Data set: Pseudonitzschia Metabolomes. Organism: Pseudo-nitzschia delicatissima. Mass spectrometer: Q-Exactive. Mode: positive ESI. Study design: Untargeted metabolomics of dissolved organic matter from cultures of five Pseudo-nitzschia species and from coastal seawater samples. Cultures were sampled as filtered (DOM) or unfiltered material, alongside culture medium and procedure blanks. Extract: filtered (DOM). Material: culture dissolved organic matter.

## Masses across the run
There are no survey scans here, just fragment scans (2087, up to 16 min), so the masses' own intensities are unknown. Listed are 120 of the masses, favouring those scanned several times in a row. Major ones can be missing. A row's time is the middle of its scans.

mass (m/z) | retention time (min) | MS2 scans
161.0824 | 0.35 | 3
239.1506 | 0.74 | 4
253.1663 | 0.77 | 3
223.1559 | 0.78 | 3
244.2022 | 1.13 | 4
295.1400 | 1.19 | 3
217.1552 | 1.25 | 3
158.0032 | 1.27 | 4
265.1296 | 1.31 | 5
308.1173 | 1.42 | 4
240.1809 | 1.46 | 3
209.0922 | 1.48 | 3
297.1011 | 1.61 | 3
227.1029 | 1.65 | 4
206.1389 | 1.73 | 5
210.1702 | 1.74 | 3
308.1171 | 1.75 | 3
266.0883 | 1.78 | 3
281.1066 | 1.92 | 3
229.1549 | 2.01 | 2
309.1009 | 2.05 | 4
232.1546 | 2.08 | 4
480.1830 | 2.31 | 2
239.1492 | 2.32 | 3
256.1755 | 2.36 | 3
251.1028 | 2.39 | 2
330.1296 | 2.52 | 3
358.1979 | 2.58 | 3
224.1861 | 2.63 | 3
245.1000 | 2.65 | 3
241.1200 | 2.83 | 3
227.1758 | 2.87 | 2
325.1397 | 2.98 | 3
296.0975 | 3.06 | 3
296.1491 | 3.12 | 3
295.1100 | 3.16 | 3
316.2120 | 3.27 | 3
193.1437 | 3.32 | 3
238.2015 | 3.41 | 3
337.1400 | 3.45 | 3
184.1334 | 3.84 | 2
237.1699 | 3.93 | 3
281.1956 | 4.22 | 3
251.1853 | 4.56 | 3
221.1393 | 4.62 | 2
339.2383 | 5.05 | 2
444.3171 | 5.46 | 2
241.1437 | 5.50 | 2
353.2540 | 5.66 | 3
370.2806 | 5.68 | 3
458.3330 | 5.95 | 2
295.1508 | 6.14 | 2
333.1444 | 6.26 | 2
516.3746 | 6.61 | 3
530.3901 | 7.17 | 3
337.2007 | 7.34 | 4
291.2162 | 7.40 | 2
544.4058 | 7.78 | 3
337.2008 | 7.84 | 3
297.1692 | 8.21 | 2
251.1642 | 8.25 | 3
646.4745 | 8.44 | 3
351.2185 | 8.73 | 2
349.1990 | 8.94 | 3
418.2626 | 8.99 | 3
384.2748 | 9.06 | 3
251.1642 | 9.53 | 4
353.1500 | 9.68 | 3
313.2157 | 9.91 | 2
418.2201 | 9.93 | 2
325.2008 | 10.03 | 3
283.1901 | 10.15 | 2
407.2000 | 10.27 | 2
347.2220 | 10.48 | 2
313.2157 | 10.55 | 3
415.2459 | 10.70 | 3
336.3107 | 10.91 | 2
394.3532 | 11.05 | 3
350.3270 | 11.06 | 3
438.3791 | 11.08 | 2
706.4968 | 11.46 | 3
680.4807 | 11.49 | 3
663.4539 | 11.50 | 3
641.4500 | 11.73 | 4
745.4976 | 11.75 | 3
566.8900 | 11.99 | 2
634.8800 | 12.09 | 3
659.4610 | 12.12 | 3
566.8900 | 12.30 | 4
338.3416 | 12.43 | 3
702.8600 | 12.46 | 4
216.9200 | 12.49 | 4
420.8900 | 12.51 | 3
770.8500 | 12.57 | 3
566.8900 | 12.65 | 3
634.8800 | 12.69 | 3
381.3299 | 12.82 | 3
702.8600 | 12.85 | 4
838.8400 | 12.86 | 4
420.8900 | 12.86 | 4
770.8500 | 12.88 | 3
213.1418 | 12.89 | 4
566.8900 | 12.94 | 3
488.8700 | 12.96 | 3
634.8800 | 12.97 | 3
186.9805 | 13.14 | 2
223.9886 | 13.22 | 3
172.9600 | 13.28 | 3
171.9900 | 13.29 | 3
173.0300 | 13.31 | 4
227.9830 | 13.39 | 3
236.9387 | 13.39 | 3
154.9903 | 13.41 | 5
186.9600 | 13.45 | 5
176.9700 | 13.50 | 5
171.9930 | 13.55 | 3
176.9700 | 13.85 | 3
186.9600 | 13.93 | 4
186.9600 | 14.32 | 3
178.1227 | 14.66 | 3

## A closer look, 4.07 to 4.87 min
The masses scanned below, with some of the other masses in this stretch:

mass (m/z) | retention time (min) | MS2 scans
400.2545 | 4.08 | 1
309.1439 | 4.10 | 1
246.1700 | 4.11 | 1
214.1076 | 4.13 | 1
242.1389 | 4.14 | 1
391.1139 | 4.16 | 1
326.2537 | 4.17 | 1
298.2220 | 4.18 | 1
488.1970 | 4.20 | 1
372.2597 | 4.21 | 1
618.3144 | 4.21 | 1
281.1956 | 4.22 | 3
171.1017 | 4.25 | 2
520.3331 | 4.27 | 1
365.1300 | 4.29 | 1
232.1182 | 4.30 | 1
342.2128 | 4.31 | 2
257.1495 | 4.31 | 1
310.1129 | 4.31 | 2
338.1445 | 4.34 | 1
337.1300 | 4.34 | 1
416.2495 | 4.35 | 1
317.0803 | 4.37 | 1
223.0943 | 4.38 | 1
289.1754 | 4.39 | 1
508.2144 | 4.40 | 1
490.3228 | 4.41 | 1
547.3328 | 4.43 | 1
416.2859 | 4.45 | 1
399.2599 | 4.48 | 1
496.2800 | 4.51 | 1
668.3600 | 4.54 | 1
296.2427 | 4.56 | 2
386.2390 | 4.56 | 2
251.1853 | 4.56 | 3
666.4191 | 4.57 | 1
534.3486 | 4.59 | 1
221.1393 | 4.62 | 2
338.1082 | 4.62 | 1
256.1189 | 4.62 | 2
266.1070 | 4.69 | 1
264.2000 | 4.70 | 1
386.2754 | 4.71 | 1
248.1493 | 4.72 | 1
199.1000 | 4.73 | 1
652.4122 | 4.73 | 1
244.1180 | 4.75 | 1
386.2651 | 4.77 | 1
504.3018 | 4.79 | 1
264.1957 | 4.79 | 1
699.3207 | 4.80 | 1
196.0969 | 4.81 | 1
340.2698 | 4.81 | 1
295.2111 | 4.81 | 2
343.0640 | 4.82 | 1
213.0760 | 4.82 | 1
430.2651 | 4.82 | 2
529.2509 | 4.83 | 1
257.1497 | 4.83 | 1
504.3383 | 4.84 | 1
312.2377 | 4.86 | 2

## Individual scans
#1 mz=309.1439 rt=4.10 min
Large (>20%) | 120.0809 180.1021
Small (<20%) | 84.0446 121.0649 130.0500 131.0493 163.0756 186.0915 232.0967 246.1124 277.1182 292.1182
Ion C15H21N2O5+, likely [M+H]+ of C15H20N2O5; structure open. Class: Carboxylic acids and derivatives.
Peak formulas, by exact mass:
84.0446 C4H6NO+
120.0809 C8H10N+
121.0649 C8H9O+
130.0500 C5H8NO3+
163.0756 C10H11O2+
180.1021 C10H14NO2+
186.0915 C12H12NO+
232.0967 C13H14NO3+
277.1182 C14H17N2O4+
292.1182 C15H18NO5+
Chance of each structure for C15H20N2O5 [M+H]+:
COC(=O)C(Cc1ccccc1)NC(=O)CCC(N)C(=O)O (in silico) (23%)
none of these (77%)

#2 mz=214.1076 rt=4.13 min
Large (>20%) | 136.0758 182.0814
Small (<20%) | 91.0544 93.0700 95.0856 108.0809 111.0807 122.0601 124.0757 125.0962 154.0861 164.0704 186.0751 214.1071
Ion formula C10H16NO4+; adduct and structure open.
Peak formulas, by exact mass:
93.0700 C7H9+
95.0856 C7H11+
108.0809 C7H10N+
122.0601 C7H8NO+
125.0962 C8H13O+
136.0758 C8H10NO+
154.0861 C8H12NO2+
164.0704 C9H10NO2+
182.0814 C9H12NO3+
214.1071 C10H16NO4+ precursor

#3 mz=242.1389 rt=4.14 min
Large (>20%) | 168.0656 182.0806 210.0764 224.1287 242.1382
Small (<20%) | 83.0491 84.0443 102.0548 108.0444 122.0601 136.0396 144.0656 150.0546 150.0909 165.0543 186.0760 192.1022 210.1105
Ion formula C12H20NO4+; adduct and structure open.
Peak formulas, by exact mass:
83.0491 C5H7O+
84.0443 C4H6NO+
102.0548 C4H8NO2+
108.0444 C6H6NO+
122.0601 C7H8NO+
144.0656 C6H10NO3+
150.0909 C9H12NO+
165.0543 C9H9O3+
168.0656 C8H10NO3+
182.0806 C9H12NO3+
186.0760 C8H12NO4+
192.1022 C11H14NO2+
224.1287 C12H18NO3+
242.1382 C12H20NO4+ precursor

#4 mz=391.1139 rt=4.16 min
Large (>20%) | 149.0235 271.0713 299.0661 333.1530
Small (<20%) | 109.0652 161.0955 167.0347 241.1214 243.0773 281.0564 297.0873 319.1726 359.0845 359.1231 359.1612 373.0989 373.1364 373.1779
Ion C18H19N2O8+, likely [M+H]+ of C18H18N2O8; structure open.
Peak formulas, by exact mass:
109.0652 C7H9O+
149.0235 C8H5O3+
167.0347 C8H7O4+
271.0713 C14H11N2O4+
281.0564 C15H9N2O4+
297.0873 C16H13N2O4+
299.0661 C15H11N2O5+

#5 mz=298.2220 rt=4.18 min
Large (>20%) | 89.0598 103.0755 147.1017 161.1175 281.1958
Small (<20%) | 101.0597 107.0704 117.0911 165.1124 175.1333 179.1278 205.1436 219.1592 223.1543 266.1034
Ion C13H32NO6+, likely [M+NH4]+ of C13H28O6; structure open. Class: Organooxygen compounds.
Peak formulas, by exact mass:
89.0598 C4H9O2+
101.0597 C5H9O2+
103.0755 C5H11O2+
107.0704 C4H11O3+
117.0911 C6H13O2+
147.1017 C7H15O3+
161.1175 C8H17O3+
165.1124 C7H17O4+
205.1436 C10H21O4+
223.1543 C10H23O5+
281.1958 C13H29O6+
Chance of each structure for C13H28O6 [M+NH4]+:
OCCCOCCCOCCCOCCOCCO (in silico) (9%)
OCCCOCC(COCCCO)COCCCO (3%)
COCCOCCCOCCOCCOCCOC (in silico) (3%)
OCCCOCCCOCCOCCOCCCO (in silico) (3%)
none of these (82%)

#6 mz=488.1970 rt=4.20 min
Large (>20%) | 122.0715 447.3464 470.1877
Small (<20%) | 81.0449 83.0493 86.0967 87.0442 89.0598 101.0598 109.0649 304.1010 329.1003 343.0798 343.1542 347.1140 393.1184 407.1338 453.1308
Precursor loses H2O to 470.1877. Fragments with one fitting formula: 122.0715 C6H8N3+, 109.0649 C7H9O+, 101.0598 C5H9O2+, 89.0598 C4H9O2+, 87.0442 C4H7O2+, 86.0967 C5H12N+, 83.0493 C5H7O+, 81.0449 C4H5N2+. Formula candidates: C23H30N5O5S+ 0.14.

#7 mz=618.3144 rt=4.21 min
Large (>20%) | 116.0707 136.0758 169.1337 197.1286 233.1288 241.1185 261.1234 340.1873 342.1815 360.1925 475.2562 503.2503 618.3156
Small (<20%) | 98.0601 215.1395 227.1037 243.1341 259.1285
Ion C30H44N5O9+, likely [M+H]+ of C30H43N5O9; structure open.
Peak formulas, by exact mass:
98.0601 C5H8NO+
116.0707 C5H10NO2+
136.0758 C8H10NO+
169.1337 C9H17N2O+
197.1286 C10H17N2O2+
215.1395 C10H19N2O3+
227.1037 C10H15N2O4+
233.1288 C13H17N2O2+
241.1185 C11H17N2O4+
243.1341 C11H19N2O4+
259.1285 C11H19N2O5+
261.1234 C14H17N2O3+
340.1873 C16H26N3O5+
342.1815 C19H24N3O3+
360.1925 C19H26N3O4+
475.2562 C24H35N4O6+
503.2503 C25H35N4O7+
618.3156 C30H44N5O9+ precursor

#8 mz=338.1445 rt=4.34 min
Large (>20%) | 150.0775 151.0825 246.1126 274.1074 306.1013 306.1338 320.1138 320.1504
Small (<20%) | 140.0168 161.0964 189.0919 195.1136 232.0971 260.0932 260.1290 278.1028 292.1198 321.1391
Fragments with one fitting formula: 150.0775 C6H8N5+.

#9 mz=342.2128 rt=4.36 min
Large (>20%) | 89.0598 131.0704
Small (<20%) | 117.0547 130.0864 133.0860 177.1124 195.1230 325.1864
Ion formula C14H32NO8+; adduct and structure open.
Peak formulas, by exact mass:
89.0598 C4H9O2+
117.0547 C5H9O3+
131.0704 C6H11O3+
133.0860 C6H13O3+
177.1124 C8H17O4+
195.1230 C8H19O5+
325.1864 C14H29O8+

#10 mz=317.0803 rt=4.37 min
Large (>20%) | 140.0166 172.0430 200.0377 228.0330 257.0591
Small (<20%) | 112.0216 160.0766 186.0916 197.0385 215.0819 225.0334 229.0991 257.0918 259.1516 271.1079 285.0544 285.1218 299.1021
Ion C12H17N2O6S+, likely [M+H]+ of C12H16N2O6S; structure open. Class: Carboxylic acids and derivatives.
Peak formulas, by exact mass:
112.0216 C5H6NS+
140.0166 C6H6NOS+
160.0766 C10H10NO+
172.0430 C7H10NO2S+
197.0385 C8H9N2O2S+
200.0377 C8H10NO3S+
225.0334 C9H9N2O3S+
228.0330 C9H10NO4S+
257.0591 C10H13N2O4S+
285.0544 C11H13N2O5S+
Chance of each structure for C12H16N2O6S [M+H]+:
COC(=O)CNC(=O)C1CSC2(C(=O)OC)CCC(=O)N12 (in silico) (11%)
none of these (89%)

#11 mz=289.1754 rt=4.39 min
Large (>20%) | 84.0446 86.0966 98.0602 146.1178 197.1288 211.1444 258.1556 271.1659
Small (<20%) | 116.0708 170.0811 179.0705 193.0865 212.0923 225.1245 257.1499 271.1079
Ion C13H25N2O5+, likely [M+H]+ of C13H24N2O5; structure open. Class: Carboxylic acids and derivatives.
Peak formulas, by exact mass:
84.0446 C4H6NO+
86.0966 C5H12N+
98.0602 C5H8NO+
116.0708 C5H10NO2+
146.1178 C7H16NO2+
179.0705 C10H11O3+
197.1288 C10H17N2O2+
211.1444 C11H19N2O2+
212.0923 C10H14NO4+
225.1245 C11H17N2O3+
257.1499 C12H21N2O4+
271.1659 C13H23N2O4+
Chance of each structure for C13H24N2O5 [M+H]+:
COC(=O)CCC(N)C(=O)NC(CC(C)C)C(=O)OC (in silico) (13%)
none of these (87%)

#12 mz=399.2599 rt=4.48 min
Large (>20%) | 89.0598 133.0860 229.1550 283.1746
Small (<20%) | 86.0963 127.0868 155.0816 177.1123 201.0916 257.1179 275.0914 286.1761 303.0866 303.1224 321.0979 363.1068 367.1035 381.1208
Best ion formula, uncertain: C18H39O9+. This ion alone may not settle the call.
Peak formulas, by exact mass:
89.0598 C4H9O2+
133.0860 C6H13O3+
177.1123 C8H17O4+
201.0916 C13H13O2+
283.1746 C12H27O7+

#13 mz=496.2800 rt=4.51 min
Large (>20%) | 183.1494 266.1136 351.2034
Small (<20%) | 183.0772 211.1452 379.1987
Ion C23H38N5O7+, likely [M+H]+ of C23H37N5O7; structure open. Class: Polypeptides.
Peak formulas, by exact mass:
183.0772 C8H11N2O3+
183.1494 C10H19N2O+
266.1136 C12H16N3O4+
351.2034 C17H27N4O4+
379.1987 C18H27N4O5+
Chance of each structure for C23H37N5O7 [M+H]+:
CCC(C)C(NC(=O)C1CCCN1C(=O)CNC(=O)C1CCC(=O)N1)C(=O)NC(C(=O)O)C(C)C (in silico) (15%)
CC(C)CC(NC(=O)C1CCCN1C(=O)CNC(=O)C1CCC(=O)N1)C(=O)NC(C(=O)O)C(C)C (in silico) (4%)
none of these (81%)

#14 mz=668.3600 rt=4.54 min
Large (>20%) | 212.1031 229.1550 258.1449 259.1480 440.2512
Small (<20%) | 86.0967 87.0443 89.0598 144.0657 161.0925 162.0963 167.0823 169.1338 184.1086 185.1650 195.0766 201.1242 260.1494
Ion C30H50N7O10+, likely [M+H]+ of C30H49N7O10; structure open.
Peak formulas, by exact mass:
86.0967 C5H12N+
87.0443 C4H7O2+
89.0598 C4H9O2+
144.0657 C6H10NO3+
161.0925 C6H13N2O3+
167.0823 C8H11N2O2+
169.1338 C9H17N2O+
184.1086 C8H14N3O2+
185.1650 C10H21N2O+
195.0766 C9H11N2O3+
201.1242 C9H17N2O3+
212.1031 C9H14N3O3+
229.1550 C11H21N2O3+
258.1449 C11H20N3O4+
259.1480 C20H19+

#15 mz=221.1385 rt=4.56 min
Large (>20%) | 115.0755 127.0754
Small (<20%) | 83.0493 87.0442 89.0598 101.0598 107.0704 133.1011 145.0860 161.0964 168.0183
Ion C10H21O5+, likely [M+H]+ of C10H20O5; structure open.
Peak formulas, by exact mass:
83.0493 C5H7O+
87.0442 C4H7O2+
89.0598 C4H9O2+
101.0598 C5H9O2+
107.0704 C4H11O3+
115.0755 C6H11O2+
127.0754 C7H11O2+
145.0860 C7H13O3+

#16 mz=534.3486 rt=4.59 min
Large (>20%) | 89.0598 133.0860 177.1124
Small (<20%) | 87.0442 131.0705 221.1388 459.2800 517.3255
Ion C23H52NO12+, likely [M+NH4]+ of C23H48O12; structure open. Class: Organooxygen compounds.
Peak formulas, by exact mass:
87.0442 C4H7O2+
89.0598 C4H9O2+
133.0860 C6H13O3+
177.1124 C8H17O4+
459.2800 C20H43O11+

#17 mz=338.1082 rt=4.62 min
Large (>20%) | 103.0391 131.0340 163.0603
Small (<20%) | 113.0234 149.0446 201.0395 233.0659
Best ion formula, uncertain: C12H20NO10+.
Peak formulas, by exact mass:
103.0391 C4H7O3+
113.0234 C5H5O3+
131.0340 C5H7O4+
149.0446 C5H9O5+
163.0603 C6H11O5+

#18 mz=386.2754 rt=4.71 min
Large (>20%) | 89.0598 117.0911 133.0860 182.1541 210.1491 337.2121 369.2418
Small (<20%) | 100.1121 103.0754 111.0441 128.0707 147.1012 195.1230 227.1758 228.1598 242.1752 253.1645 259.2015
Ion formula C17H40NO8+; adduct and structure open. Class: Organooxygen compounds. This scan alone may not settle the call.
Peak formulas, by exact mass:
89.0598 C4H9O2+
103.0754 C5H11O2+
111.0441 C6H7O2+
117.0911 C6H13O2+
133.0860 C6H13O3+
147.1012 C7H15O3+
182.1541 C11H20NO+
195.1230 C8H19O5+
210.1491 C12H20NO2+
253.1645 C11H25O6+

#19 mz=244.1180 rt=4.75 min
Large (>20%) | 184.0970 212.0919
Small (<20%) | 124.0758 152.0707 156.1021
Ion C11H18NO5+, likely [M+H]+ of C11H17NO5; structure open. Class: Carboxylic acids and derivatives.
Peak formulas, by exact mass:
124.0758 C7H10NO+
152.0707 C8H10NO2+
156.1021 C8H14NO2+
184.0970 C9H14NO3+
212.0919 C10H14NO4+

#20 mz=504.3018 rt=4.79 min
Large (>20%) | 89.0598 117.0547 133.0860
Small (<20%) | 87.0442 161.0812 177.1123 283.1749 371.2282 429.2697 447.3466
Ion C21H46NO12+, likely [M+NH4]+ of C21H42O12; structure open. Class: Carboxylic acids and derivatives.
Peak formulas, by exact mass:
87.0442 C4H7O2+
89.0598 C4H9O2+
117.0547 C5H9O3+
133.0860 C6H13O3+
161.0812 C7H13O4+
177.1123 C8H17O4+
371.2282 C16H35O9+
Chance of each structure for C21H42O12 [M+NH4]+:
O=C(O)CCOCCOCCOCCOCCOCCOCCOCCOCCOCCO (14%)
COC(=O)COCCOCCOCCOCCOCCOCCOCCOCCOCCO (7%)
none of these (79%)

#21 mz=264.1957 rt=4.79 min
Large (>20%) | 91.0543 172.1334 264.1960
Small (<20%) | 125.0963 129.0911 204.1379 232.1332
Ion C16H26NO2+, likely [M]+ of C16H26NO2; structure open.
Peak formulas, by exact mass:
91.0543 C7H7+
125.0963 C8H13O+
129.0911 C7H13O2+
172.1334 C9H18NO2+
264.1960 C16H26NO2+ precursor
Chance of each structure:
COC(=O)CCCCC[N+](C)(C)Cc1ccccc1 as [M]+ (in silico) (21%)
methyl 6-[benzyl(ethyl)amino]hexanoate, CCN(CCCCCC(=O)OC)Cc1ccccc1 as [M+H]+ (9%)
none of these (70%)

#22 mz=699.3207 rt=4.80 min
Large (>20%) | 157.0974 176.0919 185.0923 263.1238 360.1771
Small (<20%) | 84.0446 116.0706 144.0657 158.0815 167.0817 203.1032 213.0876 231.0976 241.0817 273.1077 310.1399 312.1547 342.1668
Fragments with one fitting formula: 167.0817 C8H11N2O2+, 157.0974 C7H13N2O2+, 144.0657 C6H10NO3+, 116.0706 C5H10NO2+.

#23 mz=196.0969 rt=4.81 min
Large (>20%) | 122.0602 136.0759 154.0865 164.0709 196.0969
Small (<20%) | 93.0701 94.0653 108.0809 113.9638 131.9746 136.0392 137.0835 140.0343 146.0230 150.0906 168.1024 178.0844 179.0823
Ion formula C10H14NO3+; adduct and structure open.
Peak formulas, by exact mass:
94.0653 C6H8N+
108.0809 C7H10N+
122.0602 C7H8NO+
136.0759 C8H10NO+
154.0865 C8H12NO2+
164.0709 C9H10NO2+
196.0969 C10H14NO3+ precursor

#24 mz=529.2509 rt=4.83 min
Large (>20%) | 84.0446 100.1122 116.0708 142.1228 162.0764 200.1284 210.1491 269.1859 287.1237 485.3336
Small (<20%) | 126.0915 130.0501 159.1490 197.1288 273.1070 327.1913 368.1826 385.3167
Fragments with one fitting formula: 162.0764 C6H12NO4+, 142.1228 C8H16NO+, 130.0501 C5H8NO3+, 126.0915 C7H12NO+, 116.0708 C5H10NO2+, 100.1122 C6H14N+, 84.0446 C4H6NO+. Commonly read as 84.0446 (glutamate or glutamine fragment), though other structures fit. Formula candidates: C23H37N4O10+ 0.18.

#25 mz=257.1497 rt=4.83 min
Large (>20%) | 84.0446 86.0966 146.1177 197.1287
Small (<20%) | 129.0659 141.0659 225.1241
Ion C12H21N2O4+, likely [M+H]+ of C12H20N2O4; structure open. Class: Carboxylic acids and derivatives.
Peak formulas, by exact mass:
84.0446 C4H6NO+
86.0966 C5H12N+
129.0659 C5H9N2O2+
141.0659 C6H9N2O2+
146.1177 C7H16NO2+
197.1287 C10H17N2O2+
225.1241 C11H17N2O3+
Chance of each structure for C12H20N2O4 [M+H]+:
Pyroglutamylleucine methyl ester, COC(=O)C(CC(C)C)NC(=O)C1CCC(=O)N1 (18%)
none of these (82%)

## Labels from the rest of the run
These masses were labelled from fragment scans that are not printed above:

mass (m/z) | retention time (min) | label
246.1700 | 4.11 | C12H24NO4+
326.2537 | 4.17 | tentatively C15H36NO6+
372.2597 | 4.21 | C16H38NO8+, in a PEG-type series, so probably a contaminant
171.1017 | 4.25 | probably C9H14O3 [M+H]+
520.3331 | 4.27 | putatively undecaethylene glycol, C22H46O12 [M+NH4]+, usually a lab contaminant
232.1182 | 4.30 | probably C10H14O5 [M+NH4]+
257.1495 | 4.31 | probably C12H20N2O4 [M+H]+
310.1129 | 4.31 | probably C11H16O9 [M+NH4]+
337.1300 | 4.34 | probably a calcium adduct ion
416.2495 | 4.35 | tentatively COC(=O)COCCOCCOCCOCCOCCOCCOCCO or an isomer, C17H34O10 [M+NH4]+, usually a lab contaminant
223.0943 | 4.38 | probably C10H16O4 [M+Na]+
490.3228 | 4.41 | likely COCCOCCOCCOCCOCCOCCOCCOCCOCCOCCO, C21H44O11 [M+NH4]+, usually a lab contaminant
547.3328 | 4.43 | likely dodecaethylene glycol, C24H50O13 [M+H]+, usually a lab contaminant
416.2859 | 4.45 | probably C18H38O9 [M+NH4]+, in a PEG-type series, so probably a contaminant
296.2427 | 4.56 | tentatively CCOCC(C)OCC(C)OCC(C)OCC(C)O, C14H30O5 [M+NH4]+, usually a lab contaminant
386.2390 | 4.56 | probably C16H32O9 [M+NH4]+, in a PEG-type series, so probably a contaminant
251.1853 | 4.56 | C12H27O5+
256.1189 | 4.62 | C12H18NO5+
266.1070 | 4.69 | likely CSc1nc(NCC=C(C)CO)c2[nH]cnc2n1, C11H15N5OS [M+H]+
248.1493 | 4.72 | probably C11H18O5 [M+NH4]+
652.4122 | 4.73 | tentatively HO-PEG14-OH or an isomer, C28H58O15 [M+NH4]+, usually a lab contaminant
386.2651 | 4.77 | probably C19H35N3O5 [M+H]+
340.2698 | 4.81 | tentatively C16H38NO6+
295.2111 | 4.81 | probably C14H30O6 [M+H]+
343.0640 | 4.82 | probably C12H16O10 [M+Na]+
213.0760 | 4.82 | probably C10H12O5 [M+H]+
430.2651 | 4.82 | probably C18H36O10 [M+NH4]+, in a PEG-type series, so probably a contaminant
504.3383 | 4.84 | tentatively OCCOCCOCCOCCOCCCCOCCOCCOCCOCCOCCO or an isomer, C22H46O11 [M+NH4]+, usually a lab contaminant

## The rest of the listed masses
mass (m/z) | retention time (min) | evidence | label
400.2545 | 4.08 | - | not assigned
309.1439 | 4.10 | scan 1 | probably C15H20N2O5 [M+H]+
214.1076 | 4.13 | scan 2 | C10H16NO4+
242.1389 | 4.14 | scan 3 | C12H20NO4+
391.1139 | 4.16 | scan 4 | probably C18H18N2O8 [M+H]+
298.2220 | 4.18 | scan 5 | probably C13H28O6 [M+NH4]+, in a PEG-type series, so probably a contaminant
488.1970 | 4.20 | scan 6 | not assigned
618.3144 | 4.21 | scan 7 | probably C30H43N5O9 [M+H]+
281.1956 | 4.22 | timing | probably [M+H]+ of the molecule that gives 298.2220 (C13H28O6), in a PEG-type series, so probably a contaminant
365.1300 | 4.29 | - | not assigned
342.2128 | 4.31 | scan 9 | C14H32NO8+, in a PEG-type series, so probably a contaminant
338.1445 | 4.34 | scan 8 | not assigned
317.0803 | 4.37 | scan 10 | probably C12H16N2O6S [M+H]+
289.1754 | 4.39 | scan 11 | probably C13H24N2O5 [M+H]+
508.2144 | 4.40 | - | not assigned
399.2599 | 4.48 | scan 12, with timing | probably [M+H]+ of the molecule that gives 416.2859 (C18H38O9), in a PEG-type series, so probably a contaminant
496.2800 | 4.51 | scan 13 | probably C23H37N5O7 [M+H]+
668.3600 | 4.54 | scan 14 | probably C30H49N7O10 [M+H]+
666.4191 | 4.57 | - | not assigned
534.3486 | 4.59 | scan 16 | probably C23H48O12 [M+NH4]+, in a PEG-type series, so probably a contaminant
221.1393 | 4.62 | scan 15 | probably C10H20O5 [M+H]+
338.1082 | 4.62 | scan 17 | tentatively C12H20NO10+
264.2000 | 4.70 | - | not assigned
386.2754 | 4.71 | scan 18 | probably C17H40NO8+, in a PEG-type series, so probably a contaminant
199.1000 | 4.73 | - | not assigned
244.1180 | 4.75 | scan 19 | probably C11H17NO5 [M+H]+
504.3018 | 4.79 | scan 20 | probably C21H42O12 [M+NH4]+, in a PEG-type series, so probably a contaminant
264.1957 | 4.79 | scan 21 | probably C16H26NO2 [M]+
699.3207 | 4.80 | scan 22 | not assigned
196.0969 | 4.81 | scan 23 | C10H14NO3+
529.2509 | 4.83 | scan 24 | not assigned
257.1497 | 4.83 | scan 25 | probably C12H20N2O4 [M+H]+
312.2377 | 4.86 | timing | probably [M+NH4]+ of the molecule that gives 295.2111 (C14H30O6)

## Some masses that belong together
- At 4.18 min, 2 masses probably come from one molecule, C13H28O6, in a PEG-type series, so probably a contaminant: 298.2220 [M+NH4]+ and 281.1956 [M+H]+.
- At 4.45 min, 2 masses probably come from one molecule, C18H38O9, in a PEG-type series, so probably a contaminant: 416.2859 [M+NH4]+ and 399.2599 [M+H]+.
- At 4.81 min, 2 masses probably come from one molecule, C14H30O6: 295.2111 [M+H]+ and 312.2377 [M+NH4]+.